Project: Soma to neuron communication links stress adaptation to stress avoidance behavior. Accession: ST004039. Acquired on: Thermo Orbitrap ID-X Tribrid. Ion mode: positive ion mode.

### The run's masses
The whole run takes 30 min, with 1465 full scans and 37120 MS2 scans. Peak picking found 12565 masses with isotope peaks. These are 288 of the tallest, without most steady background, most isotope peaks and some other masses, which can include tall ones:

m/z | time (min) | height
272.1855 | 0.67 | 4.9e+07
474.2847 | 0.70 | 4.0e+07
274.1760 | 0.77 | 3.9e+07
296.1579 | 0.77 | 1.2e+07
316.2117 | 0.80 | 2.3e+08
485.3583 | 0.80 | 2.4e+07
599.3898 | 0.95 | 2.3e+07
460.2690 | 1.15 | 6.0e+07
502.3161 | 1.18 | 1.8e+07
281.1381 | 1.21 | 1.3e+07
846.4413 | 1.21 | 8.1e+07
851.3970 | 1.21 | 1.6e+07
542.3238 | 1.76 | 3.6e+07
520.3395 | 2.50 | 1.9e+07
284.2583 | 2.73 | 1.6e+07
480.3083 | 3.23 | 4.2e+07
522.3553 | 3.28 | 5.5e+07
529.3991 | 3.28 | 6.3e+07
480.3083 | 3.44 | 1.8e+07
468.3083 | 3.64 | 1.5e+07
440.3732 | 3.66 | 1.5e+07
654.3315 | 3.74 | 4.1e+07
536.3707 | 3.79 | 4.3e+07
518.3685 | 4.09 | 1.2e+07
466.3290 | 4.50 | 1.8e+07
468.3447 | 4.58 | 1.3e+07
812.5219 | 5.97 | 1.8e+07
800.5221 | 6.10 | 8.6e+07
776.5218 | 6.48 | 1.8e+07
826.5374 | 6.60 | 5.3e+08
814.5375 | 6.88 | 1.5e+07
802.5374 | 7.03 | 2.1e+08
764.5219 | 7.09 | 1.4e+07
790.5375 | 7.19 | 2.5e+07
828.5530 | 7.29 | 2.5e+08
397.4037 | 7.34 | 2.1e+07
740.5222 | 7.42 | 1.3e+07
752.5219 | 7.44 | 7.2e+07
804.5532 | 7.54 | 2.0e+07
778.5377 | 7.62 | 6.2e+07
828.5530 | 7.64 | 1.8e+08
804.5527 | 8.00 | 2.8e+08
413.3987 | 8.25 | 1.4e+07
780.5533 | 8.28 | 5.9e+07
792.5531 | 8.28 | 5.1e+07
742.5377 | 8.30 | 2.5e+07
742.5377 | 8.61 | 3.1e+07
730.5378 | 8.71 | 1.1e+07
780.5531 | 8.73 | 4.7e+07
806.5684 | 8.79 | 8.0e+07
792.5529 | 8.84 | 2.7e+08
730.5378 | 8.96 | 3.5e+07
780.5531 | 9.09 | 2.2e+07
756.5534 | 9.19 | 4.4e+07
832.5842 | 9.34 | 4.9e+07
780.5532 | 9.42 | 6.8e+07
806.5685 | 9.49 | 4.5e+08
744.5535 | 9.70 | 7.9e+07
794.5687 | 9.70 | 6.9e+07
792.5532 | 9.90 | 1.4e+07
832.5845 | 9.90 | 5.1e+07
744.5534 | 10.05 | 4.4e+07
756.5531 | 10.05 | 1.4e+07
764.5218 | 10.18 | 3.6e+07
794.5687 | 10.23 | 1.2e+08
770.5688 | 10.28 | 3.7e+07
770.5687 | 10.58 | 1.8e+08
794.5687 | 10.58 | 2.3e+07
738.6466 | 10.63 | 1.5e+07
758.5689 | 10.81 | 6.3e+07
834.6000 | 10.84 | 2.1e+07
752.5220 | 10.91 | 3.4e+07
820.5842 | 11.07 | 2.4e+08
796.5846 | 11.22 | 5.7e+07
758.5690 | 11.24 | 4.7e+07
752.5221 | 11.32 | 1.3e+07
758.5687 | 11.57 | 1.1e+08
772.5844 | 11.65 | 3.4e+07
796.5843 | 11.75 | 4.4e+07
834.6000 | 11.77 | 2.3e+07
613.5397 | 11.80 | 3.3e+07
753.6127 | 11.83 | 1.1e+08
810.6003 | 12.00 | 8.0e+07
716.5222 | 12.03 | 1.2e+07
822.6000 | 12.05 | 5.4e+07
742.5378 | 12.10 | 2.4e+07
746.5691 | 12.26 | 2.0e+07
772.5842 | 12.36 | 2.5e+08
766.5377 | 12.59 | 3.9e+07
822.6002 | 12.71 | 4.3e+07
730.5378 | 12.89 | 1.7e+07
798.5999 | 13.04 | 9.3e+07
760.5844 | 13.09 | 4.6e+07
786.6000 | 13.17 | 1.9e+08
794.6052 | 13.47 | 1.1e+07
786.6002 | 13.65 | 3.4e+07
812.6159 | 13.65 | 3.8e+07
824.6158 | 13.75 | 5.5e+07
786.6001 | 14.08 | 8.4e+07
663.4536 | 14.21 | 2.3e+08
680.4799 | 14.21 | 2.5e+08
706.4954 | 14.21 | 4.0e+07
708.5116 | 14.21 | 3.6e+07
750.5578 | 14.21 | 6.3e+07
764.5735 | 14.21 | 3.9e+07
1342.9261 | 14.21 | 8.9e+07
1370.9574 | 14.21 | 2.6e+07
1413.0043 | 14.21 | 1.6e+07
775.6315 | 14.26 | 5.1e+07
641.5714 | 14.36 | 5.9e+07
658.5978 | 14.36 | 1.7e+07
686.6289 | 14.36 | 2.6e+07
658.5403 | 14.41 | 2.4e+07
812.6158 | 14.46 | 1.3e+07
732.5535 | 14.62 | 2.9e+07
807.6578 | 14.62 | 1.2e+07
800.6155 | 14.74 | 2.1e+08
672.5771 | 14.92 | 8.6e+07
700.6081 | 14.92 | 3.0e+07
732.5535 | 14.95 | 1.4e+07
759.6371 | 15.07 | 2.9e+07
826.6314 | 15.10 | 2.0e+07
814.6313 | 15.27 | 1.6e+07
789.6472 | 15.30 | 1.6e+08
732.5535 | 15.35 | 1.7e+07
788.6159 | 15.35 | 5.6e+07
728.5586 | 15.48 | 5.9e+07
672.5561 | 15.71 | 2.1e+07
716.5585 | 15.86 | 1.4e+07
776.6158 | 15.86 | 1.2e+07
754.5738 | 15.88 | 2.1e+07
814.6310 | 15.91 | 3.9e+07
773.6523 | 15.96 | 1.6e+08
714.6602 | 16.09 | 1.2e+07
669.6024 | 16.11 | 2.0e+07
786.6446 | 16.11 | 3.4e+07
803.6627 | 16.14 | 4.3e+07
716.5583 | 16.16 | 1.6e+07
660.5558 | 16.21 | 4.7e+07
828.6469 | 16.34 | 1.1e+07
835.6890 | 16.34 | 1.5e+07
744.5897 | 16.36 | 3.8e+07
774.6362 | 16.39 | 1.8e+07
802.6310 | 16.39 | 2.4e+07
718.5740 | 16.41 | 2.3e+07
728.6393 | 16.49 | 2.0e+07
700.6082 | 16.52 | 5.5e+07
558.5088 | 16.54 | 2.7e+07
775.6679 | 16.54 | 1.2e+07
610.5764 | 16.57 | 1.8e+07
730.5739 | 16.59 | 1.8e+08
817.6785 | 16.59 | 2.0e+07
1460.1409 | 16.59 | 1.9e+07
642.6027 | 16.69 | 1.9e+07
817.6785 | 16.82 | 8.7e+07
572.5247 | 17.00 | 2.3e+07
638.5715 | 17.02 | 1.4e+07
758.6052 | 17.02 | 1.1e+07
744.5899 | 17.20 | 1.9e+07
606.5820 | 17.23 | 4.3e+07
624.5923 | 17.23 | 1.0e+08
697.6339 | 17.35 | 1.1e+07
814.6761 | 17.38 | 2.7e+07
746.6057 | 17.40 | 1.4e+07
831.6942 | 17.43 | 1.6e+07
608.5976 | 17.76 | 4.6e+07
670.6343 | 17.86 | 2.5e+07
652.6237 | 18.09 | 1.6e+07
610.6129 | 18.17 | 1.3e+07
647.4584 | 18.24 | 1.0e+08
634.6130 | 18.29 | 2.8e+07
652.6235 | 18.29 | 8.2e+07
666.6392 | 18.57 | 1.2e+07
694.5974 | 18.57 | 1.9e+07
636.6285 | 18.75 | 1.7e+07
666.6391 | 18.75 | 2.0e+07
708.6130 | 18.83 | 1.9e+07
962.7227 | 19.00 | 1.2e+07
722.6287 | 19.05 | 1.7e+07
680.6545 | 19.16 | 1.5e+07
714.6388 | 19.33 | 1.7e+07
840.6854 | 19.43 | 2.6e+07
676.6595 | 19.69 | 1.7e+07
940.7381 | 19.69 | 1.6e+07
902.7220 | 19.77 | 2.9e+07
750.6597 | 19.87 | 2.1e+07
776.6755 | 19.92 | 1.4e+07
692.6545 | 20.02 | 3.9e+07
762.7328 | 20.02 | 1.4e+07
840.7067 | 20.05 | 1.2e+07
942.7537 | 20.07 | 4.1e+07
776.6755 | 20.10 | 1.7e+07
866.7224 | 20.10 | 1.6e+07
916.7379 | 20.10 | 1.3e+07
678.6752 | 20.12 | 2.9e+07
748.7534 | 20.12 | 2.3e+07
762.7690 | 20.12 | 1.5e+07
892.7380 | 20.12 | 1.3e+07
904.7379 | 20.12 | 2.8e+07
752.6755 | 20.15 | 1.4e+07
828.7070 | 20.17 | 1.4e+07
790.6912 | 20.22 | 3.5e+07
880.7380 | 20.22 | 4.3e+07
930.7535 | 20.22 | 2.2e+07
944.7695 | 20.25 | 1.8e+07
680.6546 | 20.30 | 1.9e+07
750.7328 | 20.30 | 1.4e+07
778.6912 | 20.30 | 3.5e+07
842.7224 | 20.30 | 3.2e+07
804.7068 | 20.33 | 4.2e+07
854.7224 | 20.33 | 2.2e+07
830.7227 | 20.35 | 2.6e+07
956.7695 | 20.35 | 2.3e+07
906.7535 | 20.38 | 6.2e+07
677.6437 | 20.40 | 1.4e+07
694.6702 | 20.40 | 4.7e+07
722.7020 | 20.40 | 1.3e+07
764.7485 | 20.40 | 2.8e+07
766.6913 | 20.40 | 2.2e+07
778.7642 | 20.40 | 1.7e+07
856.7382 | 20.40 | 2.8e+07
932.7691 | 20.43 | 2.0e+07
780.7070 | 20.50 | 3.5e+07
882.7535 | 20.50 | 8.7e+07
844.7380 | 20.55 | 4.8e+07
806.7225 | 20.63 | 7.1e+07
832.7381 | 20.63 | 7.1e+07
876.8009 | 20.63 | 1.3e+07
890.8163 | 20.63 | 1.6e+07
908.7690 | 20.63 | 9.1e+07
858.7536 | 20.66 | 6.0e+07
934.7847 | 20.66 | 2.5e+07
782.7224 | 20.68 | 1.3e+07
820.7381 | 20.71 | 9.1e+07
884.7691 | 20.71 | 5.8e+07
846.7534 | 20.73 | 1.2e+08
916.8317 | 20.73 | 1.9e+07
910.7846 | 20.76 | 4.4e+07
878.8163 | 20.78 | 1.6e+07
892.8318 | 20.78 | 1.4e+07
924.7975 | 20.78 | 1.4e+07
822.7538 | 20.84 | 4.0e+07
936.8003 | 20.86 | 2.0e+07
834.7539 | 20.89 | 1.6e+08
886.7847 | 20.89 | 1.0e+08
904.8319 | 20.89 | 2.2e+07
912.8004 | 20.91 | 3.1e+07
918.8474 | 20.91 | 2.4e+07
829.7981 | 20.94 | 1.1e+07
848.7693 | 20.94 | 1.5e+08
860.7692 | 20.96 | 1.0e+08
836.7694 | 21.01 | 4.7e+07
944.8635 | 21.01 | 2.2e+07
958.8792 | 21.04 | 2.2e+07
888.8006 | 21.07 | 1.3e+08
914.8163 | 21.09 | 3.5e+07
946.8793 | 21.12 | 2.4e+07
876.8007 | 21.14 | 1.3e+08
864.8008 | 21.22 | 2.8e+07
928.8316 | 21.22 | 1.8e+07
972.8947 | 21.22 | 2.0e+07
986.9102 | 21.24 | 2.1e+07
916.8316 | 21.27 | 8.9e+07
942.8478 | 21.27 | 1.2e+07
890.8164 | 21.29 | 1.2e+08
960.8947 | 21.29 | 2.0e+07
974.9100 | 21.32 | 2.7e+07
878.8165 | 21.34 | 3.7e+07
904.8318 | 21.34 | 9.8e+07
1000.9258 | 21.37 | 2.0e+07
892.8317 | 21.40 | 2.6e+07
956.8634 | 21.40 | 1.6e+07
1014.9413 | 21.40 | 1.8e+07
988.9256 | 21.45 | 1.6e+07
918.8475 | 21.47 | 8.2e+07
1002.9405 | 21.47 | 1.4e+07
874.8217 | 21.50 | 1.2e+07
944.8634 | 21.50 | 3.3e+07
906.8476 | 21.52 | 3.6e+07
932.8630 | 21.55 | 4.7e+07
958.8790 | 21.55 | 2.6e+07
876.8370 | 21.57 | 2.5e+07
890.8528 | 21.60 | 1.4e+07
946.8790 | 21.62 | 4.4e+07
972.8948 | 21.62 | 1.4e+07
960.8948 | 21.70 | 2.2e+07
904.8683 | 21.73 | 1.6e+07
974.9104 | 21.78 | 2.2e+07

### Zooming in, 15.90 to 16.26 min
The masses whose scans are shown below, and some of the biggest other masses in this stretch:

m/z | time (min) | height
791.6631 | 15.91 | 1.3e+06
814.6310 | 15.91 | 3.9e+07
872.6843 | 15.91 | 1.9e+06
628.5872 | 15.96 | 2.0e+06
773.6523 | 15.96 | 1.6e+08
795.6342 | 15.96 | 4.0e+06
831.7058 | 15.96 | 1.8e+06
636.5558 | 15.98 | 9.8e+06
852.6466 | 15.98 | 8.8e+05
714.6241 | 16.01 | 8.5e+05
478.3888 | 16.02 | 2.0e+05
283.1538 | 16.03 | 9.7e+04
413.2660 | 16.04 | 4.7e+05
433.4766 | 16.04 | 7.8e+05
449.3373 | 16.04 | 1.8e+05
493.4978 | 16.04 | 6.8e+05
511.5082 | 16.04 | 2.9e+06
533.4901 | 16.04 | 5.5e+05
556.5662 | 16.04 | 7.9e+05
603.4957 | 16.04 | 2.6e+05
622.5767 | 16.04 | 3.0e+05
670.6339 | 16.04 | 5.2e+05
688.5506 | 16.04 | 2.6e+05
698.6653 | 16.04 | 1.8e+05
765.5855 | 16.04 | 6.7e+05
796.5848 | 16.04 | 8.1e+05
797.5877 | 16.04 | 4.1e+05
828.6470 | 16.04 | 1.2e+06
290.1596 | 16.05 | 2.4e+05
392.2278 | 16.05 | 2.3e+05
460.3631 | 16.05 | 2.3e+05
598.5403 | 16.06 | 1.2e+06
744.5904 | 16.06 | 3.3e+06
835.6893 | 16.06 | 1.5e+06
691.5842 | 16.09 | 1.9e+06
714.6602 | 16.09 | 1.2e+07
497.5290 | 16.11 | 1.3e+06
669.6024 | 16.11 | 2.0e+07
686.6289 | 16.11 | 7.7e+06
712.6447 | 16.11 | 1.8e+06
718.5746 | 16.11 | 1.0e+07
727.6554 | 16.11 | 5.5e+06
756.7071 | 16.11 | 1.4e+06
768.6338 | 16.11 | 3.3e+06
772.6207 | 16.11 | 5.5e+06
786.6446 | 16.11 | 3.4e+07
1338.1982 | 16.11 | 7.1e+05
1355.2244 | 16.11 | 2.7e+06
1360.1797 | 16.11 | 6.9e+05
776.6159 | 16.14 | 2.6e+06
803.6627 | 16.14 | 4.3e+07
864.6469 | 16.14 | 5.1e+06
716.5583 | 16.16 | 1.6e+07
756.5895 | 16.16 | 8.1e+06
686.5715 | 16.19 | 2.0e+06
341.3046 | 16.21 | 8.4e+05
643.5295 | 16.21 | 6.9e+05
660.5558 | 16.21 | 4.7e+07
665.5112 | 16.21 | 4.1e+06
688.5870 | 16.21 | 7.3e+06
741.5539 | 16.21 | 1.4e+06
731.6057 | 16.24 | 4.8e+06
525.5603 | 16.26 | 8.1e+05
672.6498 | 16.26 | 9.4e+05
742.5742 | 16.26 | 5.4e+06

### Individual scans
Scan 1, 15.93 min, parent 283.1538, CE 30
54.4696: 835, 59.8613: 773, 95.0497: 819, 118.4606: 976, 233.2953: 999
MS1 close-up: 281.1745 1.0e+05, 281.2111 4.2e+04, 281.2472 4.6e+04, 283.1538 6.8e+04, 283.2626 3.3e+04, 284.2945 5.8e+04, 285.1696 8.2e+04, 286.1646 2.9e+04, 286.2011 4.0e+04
Ion formula probably C15H23O5+. This scan alone may not settle the call. Some main peaks are unassigned, so the spectrum may be mixed.

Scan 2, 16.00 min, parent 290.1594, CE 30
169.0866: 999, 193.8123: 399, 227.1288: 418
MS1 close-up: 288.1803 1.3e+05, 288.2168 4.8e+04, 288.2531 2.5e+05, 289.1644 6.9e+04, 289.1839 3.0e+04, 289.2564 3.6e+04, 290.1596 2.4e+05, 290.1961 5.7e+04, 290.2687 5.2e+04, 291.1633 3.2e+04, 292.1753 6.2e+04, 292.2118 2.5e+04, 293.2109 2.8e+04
Composition C13H24NO6+; not identified further. This scan alone may not settle the call.

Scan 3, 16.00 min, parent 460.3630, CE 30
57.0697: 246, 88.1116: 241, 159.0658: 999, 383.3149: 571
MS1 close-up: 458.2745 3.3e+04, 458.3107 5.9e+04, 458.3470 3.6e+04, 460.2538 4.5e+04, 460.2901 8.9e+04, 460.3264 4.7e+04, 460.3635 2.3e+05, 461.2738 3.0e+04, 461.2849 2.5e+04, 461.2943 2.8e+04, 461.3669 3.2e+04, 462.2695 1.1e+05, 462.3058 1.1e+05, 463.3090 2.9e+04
Fragment formulas: 383.3149 C23H43O4+, 159.0658 C7H11O4+, 57.0697 C4H9+. Composition C25H50NO6+; not identified further. Likely class: Glycerolipids.

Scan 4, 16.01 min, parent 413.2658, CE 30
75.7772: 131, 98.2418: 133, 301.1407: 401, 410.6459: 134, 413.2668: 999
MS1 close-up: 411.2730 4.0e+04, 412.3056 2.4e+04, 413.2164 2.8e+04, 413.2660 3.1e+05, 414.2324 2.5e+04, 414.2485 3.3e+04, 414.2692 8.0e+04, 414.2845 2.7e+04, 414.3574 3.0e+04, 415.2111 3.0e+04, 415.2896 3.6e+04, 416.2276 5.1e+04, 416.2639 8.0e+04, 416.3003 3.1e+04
Likely formula C24H38O4 ([M+Na]+, ion C24H38NaO4+). This scan alone may not settle the call.
Ranked candidates for C24H38O4 [M+Na]+: Dioctyl Phthalate, CCCCCCCCOC(=O)c1ccccc1C(=O)OCCCCCCCC, p=0.29; Diisooctyl phthalate, CC(C)CCCCCOC(=O)c1ccccc1C(=O)OCCCCCC(C)C, p=0.05; something else, p=0.66

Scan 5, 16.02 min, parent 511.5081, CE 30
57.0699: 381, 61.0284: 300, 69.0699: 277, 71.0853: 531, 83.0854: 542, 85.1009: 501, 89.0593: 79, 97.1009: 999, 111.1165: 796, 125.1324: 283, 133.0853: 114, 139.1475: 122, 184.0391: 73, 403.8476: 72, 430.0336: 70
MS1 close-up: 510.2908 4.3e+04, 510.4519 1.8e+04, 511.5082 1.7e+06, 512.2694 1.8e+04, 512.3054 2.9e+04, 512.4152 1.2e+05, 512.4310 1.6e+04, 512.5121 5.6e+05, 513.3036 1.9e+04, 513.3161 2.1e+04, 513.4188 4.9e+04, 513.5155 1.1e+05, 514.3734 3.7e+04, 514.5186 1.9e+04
Assigned ions: 111.1165 C8H15+, 97.1009 C7H13+, 83.0854 C6H11+. Likely formula C33H66O3 ([M+H]+, ion C33H67O3+).

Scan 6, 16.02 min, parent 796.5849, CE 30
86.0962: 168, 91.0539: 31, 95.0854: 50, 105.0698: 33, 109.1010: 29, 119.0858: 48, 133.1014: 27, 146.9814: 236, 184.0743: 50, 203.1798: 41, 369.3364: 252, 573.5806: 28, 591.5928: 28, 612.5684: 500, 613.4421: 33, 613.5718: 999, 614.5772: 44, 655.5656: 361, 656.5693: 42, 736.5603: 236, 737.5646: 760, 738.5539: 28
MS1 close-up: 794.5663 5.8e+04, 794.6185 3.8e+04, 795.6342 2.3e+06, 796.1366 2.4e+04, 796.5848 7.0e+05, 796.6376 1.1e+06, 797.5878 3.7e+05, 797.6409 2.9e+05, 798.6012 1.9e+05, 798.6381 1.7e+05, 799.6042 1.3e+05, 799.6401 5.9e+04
Neutral losses: C2H8NO4P to 655.5656. Peaks explained: 736.5603 C43H79NO6P+, 655.5656 C43H75O4+, 612.5684 C41H74NO2+, 369.3364 C23H45O3+. Composition C45H83NO8P+; not identified further. The spectrum may be mixed.

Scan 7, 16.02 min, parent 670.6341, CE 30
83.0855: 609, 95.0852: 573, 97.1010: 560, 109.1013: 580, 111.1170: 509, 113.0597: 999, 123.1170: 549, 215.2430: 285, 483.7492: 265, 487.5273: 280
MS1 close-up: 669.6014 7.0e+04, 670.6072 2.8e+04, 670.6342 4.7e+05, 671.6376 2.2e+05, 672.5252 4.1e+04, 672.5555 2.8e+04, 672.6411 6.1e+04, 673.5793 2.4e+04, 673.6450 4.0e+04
Fragment formulas: 113.0597 C6H9O2+, 109.1013 C8H13+, 83.0855 C6H11+. Likely formula C41H80O5 ([M+NH4]+, ion C41H84NO5+).
Ranked candidates for C41H80O5 [M+NH4]+: CC(=O)CCCCCCCCCCCCCCCCCCCCCCCCCCCCCCCC(C)OC1OC(C)C(O)CC1O (in silico), p=0.15; something else, p=0.85

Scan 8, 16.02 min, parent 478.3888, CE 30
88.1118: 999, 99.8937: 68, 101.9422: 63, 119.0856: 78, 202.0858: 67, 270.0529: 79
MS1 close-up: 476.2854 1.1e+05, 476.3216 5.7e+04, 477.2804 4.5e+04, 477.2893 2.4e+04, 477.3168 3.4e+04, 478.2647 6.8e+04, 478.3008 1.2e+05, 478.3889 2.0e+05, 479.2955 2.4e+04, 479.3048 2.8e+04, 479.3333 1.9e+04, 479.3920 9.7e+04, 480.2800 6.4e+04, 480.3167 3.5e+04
Assigned product ions: 202.0858 C12H12NO2+, 119.0856 C9H11+, 88.1118 C5H14N+. Ion formula probably C29H52NO4+.

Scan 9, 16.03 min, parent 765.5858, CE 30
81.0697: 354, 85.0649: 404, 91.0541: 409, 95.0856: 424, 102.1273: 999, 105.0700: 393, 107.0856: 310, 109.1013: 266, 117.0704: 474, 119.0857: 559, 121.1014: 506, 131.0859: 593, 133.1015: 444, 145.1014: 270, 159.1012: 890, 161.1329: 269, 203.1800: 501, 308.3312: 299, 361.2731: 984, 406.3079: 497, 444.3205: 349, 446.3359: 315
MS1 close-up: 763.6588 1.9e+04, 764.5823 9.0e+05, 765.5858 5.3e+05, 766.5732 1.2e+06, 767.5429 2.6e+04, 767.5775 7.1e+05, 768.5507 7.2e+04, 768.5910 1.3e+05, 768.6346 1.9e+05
Ion formula probably C48H78NO6+. The selected precursor is its M+1 isotope peak.

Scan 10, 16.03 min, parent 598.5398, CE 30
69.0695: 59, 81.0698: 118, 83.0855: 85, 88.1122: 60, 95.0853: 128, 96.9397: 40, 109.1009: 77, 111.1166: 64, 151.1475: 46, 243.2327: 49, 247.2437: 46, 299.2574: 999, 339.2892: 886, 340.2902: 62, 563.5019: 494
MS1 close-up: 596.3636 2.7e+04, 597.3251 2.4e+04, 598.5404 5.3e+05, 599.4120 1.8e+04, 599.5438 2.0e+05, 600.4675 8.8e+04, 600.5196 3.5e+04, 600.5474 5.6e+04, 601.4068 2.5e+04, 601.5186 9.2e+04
Assigned product ions: 563.5019 C36H67O4+, 339.2892 C21H39O3+, 299.2574 C18H35O3+, 95.0853 C7H11+, 83.0855 C6H11+, 81.0698 C6H9+. The fragments point to diacylglycerol: DG 15:0_18:1, C36H68O5, [M+NH4]+.

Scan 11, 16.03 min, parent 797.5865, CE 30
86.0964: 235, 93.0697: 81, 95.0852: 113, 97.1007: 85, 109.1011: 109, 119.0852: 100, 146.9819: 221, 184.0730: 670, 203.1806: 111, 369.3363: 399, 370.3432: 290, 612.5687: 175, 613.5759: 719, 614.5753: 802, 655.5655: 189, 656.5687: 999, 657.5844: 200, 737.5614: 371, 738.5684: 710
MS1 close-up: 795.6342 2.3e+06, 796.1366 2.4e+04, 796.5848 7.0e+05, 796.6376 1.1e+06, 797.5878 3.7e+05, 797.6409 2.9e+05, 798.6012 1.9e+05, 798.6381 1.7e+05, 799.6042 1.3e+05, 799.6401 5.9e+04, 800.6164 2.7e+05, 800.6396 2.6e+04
Composition C45H83NO8P+; not identified further. The selected precursor is its M+1 isotope peak.

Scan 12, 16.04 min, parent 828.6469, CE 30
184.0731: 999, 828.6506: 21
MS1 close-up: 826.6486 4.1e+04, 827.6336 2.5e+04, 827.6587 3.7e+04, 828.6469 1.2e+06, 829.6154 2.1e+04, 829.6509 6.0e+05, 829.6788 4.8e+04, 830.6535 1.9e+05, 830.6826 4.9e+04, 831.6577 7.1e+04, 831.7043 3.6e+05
Ion formula probably C47H91NO8P+.

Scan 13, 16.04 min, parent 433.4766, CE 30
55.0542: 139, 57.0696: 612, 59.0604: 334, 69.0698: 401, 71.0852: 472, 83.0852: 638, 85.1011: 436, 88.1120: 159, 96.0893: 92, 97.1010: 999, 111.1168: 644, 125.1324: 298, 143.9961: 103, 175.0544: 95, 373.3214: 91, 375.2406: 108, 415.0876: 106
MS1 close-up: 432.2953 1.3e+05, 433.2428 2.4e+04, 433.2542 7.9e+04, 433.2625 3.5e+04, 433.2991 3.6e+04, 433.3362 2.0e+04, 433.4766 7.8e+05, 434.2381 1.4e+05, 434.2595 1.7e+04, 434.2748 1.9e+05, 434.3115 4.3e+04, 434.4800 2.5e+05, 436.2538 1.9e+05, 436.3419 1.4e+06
Level 4: C31H61+.

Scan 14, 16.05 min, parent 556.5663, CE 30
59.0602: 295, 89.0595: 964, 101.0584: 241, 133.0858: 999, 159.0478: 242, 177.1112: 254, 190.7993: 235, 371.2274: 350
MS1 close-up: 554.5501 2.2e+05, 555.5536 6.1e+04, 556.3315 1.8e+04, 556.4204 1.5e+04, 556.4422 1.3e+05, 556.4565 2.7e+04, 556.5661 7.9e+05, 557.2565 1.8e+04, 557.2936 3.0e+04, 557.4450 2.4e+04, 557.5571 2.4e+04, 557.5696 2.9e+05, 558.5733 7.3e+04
Ion formula probably C35H74NO3+. This scan alone may not settle the call.

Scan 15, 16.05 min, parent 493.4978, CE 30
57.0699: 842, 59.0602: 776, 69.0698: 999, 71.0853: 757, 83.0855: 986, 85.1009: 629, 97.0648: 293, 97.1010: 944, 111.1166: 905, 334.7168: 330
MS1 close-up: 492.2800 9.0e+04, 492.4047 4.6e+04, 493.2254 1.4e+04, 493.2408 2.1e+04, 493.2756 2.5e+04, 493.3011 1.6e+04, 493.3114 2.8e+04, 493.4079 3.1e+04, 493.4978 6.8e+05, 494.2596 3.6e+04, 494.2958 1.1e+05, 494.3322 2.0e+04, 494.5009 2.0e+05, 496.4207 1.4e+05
Ion formula probably C33H65O2+. This ion alone may not settle the call.

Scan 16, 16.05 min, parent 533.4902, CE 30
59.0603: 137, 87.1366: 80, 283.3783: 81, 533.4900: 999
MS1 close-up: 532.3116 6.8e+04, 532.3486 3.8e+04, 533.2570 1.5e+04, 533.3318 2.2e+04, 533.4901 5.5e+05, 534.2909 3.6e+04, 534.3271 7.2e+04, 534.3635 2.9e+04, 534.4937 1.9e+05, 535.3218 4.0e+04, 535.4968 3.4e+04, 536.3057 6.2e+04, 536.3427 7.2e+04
Comes out with scan 5, and together they fit one molecule, C33H66O3, as [M+H]+ there and [M+Na]+ here. That would make the ion C33H66NaO3+.

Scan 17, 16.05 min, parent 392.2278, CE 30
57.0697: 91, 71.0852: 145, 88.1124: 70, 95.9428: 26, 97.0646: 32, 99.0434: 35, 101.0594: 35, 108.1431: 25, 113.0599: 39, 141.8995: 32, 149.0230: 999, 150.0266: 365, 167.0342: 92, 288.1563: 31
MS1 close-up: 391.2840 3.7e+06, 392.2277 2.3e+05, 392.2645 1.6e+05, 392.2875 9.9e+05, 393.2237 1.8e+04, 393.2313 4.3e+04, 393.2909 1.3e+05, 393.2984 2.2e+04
Ion formula probably C18H34NO8+. The call may need more than this one scan. The spectrum may be mixed.

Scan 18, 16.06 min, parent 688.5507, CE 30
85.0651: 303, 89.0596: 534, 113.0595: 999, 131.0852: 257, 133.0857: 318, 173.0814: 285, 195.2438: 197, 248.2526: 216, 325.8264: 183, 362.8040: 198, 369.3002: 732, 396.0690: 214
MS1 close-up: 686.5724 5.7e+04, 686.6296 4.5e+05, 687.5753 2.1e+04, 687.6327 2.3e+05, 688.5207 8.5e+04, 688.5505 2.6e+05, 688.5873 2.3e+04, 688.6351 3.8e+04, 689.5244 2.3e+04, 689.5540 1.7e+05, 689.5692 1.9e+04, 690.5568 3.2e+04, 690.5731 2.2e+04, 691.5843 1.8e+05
Low-mass fragments fit 173.0814 C9H9N4+, 133.0857 C6H13O3+, 113.0595 C6H9O2+, 89.0596 C4H9O2+, 85.0651 C5H9O+.

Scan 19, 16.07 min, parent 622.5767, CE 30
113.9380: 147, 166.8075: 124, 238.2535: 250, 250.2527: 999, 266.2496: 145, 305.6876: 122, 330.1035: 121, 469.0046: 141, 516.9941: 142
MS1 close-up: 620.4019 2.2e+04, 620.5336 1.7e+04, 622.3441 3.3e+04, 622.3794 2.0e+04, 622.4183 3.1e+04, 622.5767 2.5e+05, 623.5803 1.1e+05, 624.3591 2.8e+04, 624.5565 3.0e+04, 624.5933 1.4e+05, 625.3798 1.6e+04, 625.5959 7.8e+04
Probably Cer 39:2;O3, C39H75NO4, as [M+H]+.

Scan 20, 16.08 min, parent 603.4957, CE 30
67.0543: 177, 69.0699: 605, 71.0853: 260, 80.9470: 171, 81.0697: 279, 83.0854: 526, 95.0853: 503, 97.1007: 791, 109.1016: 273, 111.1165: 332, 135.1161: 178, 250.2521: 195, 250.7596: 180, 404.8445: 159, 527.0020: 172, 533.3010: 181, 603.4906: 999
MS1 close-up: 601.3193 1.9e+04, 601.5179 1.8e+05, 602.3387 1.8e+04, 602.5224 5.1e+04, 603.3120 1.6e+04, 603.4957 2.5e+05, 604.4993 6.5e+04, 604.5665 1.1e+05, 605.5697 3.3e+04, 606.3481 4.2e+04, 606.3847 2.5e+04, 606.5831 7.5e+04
Comes out with scan 10, and together they fit one molecule, C36H68O5, as [M+NH4]+ there and [M+Na]+ here. Going by this scan only: Low-mass fragments fit 111.1165 C8H15+, 97.1007 C7H13+, 95.0853 C7H11+, 83.0854 C6H11+, 69.0699 C5H9+. Ranked ion formulas (unconfirmed): C36H68NaO5+ 0.25.

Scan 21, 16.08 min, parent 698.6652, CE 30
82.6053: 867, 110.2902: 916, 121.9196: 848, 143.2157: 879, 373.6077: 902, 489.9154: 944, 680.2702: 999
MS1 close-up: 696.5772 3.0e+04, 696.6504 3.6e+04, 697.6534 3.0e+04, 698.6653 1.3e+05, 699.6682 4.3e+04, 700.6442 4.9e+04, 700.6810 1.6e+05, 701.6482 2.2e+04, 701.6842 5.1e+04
Ion formula probably C43H88NO5+. Some main peaks are unassigned, so the spectrum may be mixed.

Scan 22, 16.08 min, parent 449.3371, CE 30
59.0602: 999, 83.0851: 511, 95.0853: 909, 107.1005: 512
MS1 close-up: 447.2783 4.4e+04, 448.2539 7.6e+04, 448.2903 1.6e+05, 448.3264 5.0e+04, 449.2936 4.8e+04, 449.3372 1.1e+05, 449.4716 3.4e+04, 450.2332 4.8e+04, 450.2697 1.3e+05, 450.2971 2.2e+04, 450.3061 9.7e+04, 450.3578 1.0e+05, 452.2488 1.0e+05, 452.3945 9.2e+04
Composition C26H45N2O4+; not identified further.

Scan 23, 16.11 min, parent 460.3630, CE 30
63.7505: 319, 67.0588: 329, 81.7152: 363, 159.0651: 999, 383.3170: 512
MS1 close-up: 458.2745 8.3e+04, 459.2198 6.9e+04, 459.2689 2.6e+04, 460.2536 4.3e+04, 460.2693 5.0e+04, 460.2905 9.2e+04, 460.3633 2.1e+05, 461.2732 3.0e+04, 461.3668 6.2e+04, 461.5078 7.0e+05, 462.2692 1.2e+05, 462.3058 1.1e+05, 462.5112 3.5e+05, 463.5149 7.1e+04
Ion formula probably C25H50NO6+.

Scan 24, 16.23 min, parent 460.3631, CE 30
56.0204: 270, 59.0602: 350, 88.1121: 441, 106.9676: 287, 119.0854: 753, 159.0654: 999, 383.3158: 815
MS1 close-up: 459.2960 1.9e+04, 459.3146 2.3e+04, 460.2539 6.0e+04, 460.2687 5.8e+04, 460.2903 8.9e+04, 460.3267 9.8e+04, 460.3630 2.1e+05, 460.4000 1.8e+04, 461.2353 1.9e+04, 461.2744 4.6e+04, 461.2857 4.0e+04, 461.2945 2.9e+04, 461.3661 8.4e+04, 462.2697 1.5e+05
Assigned product ions: 383.3158 C23H43O4+, 159.0654 C7H11O4+. Composition C25H50NO6+; not identified further.

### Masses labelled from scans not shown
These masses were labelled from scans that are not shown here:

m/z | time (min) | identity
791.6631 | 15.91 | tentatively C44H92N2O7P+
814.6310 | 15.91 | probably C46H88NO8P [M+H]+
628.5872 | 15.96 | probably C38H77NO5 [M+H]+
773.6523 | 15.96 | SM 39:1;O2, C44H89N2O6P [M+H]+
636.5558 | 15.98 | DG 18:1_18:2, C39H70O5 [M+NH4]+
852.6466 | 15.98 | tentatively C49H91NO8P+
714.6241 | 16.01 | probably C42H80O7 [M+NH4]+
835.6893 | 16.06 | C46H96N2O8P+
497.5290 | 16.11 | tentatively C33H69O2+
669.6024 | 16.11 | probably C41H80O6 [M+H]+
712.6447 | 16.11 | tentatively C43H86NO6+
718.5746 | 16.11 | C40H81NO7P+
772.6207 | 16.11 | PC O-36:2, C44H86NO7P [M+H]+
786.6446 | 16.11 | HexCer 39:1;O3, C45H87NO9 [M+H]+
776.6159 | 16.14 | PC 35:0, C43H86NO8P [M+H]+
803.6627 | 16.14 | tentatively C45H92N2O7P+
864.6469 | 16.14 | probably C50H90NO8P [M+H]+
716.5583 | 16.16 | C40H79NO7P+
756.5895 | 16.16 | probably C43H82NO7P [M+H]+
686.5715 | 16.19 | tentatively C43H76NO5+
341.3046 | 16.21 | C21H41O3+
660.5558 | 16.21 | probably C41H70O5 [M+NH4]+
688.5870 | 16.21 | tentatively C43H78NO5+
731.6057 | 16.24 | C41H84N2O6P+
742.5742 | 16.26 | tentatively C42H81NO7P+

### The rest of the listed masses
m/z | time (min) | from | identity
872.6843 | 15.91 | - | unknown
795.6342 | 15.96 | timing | probably [M+Na]+ of the molecule that gives 773.6523 (SM 39:1;O2)
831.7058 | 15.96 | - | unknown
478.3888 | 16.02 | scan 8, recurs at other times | tentatively C29H52NO4+ (perhaps background, or a peak's tail)
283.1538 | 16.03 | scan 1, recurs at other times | tentatively C15H23O5+ (the spectrum may be mixed) (perhaps background, or a peak's tail)
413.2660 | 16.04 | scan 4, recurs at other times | probably C24H38O4 [M+Na]+ (perhaps background, or a peak's tail)
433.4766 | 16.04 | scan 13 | C31H61+
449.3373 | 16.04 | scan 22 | C26H45N2O4+
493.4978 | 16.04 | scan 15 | tentatively C33H65O2+
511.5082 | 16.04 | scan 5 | probably C33H66O3 [M+H]+
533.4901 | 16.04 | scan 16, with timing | probably [M+Na]+ of the molecule that gives 511.5082 (C33H66O3)
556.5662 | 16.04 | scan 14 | tentatively C35H74NO3+
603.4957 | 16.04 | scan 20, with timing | probably [M+Na]+ of the molecule that gives 598.5403 (DG 15:0_18:1)
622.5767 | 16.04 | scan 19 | likely Cer 39:2;O3, C39H75NO4 [M+H]+
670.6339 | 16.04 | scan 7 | probably C41H80O5 [M+NH4]+
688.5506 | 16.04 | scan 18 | unknown
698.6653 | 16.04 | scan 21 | tentatively C43H88NO5+ (the spectrum may be mixed)
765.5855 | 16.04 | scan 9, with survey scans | probably an isotope peak of 764.5823
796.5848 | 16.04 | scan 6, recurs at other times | probably C45H83NO8P+ (the spectrum may be mixed) (perhaps background, or a peak's tail)
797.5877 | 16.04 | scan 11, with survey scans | probably an isotope peak of 796.5848
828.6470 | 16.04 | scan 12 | tentatively C47H91NO8P+
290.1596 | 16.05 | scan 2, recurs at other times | probably C13H24NO6+ (perhaps background, or a peak's tail)
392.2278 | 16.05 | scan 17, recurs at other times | tentatively C18H34NO8+ (the spectrum may be mixed) (perhaps background, or a peak's tail)
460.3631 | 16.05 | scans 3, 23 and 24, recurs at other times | C25H50NO6+ (perhaps background, or a peak's tail)
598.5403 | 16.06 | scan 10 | DG 15:0_18:1, C36H68O5 [M+NH4]+
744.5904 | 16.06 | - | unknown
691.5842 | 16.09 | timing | probably [M+Na]+ of the molecule that gives 669.6024 (C41H80O6)
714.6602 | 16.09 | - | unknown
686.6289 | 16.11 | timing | probably [M+NH4]+ of the molecule that gives 669.6024 (C41H80O6)
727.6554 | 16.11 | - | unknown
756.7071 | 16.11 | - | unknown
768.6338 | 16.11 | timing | probably [M+H-H2O]+ of the molecule that gives 786.6446 (HexCer 39:1;O3)
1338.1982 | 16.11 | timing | probably [2M+H]+ of the molecule that gives 669.6024 (C41H80O6)
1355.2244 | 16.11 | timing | probably [2M+NH4]+ of the molecule that gives 669.6024 (C41H80O6)
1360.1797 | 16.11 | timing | probably [2M+Na]+ of the molecule that gives 669.6024 (C41H80O6)
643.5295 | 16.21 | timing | probably [M+H]+ of the molecule that gives 660.5558 (C41H70O5)
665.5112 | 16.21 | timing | probably [M+Na]+ of the molecule that gives 660.5558 (C41H70O5)
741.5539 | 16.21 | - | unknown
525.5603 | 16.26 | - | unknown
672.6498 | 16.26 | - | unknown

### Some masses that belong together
- At 15.96 min, 2 masses probably come from one molecule, SM 39:1;O2 (C44H89N2O6P): 773.6523 [M+H]+ and 795.6342 [M+Na]+.
- At 16.04 min, 2 masses probably come from one molecule, C33H66O3: 511.5082 [M+H]+ and 533.4901 [M+Na]+.
- At 16.06 min, 2 masses probably come from one molecule, DG 15:0_18:1 (C36H68O5): 598.5403 [M+NH4]+ and 603.4957 [M+Na]+.
- At 16.11 min, 2 masses probably come from one molecule, HexCer 39:1;O3 (C45H87NO9): 786.6446 [M+H]+ and 768.6338 [M+H-H2O]+.
- At 16.11 min, 6 masses probably come from one molecule, C41H80O6: 669.6024 [M+H]+, 691.5842 [M+Na]+, 686.6289 [M+NH4]+, 1338.1982 [2M+H]+, 1360.1797 [2M+Na]+ and 1355.2244 [2M+NH4]+.
- At 16.21 min, 3 masses probably come from one molecule, C41H70O5: 660.5558 [M+NH4]+, 643.5295 [M+H]+ and 665.5112 [M+Na]+.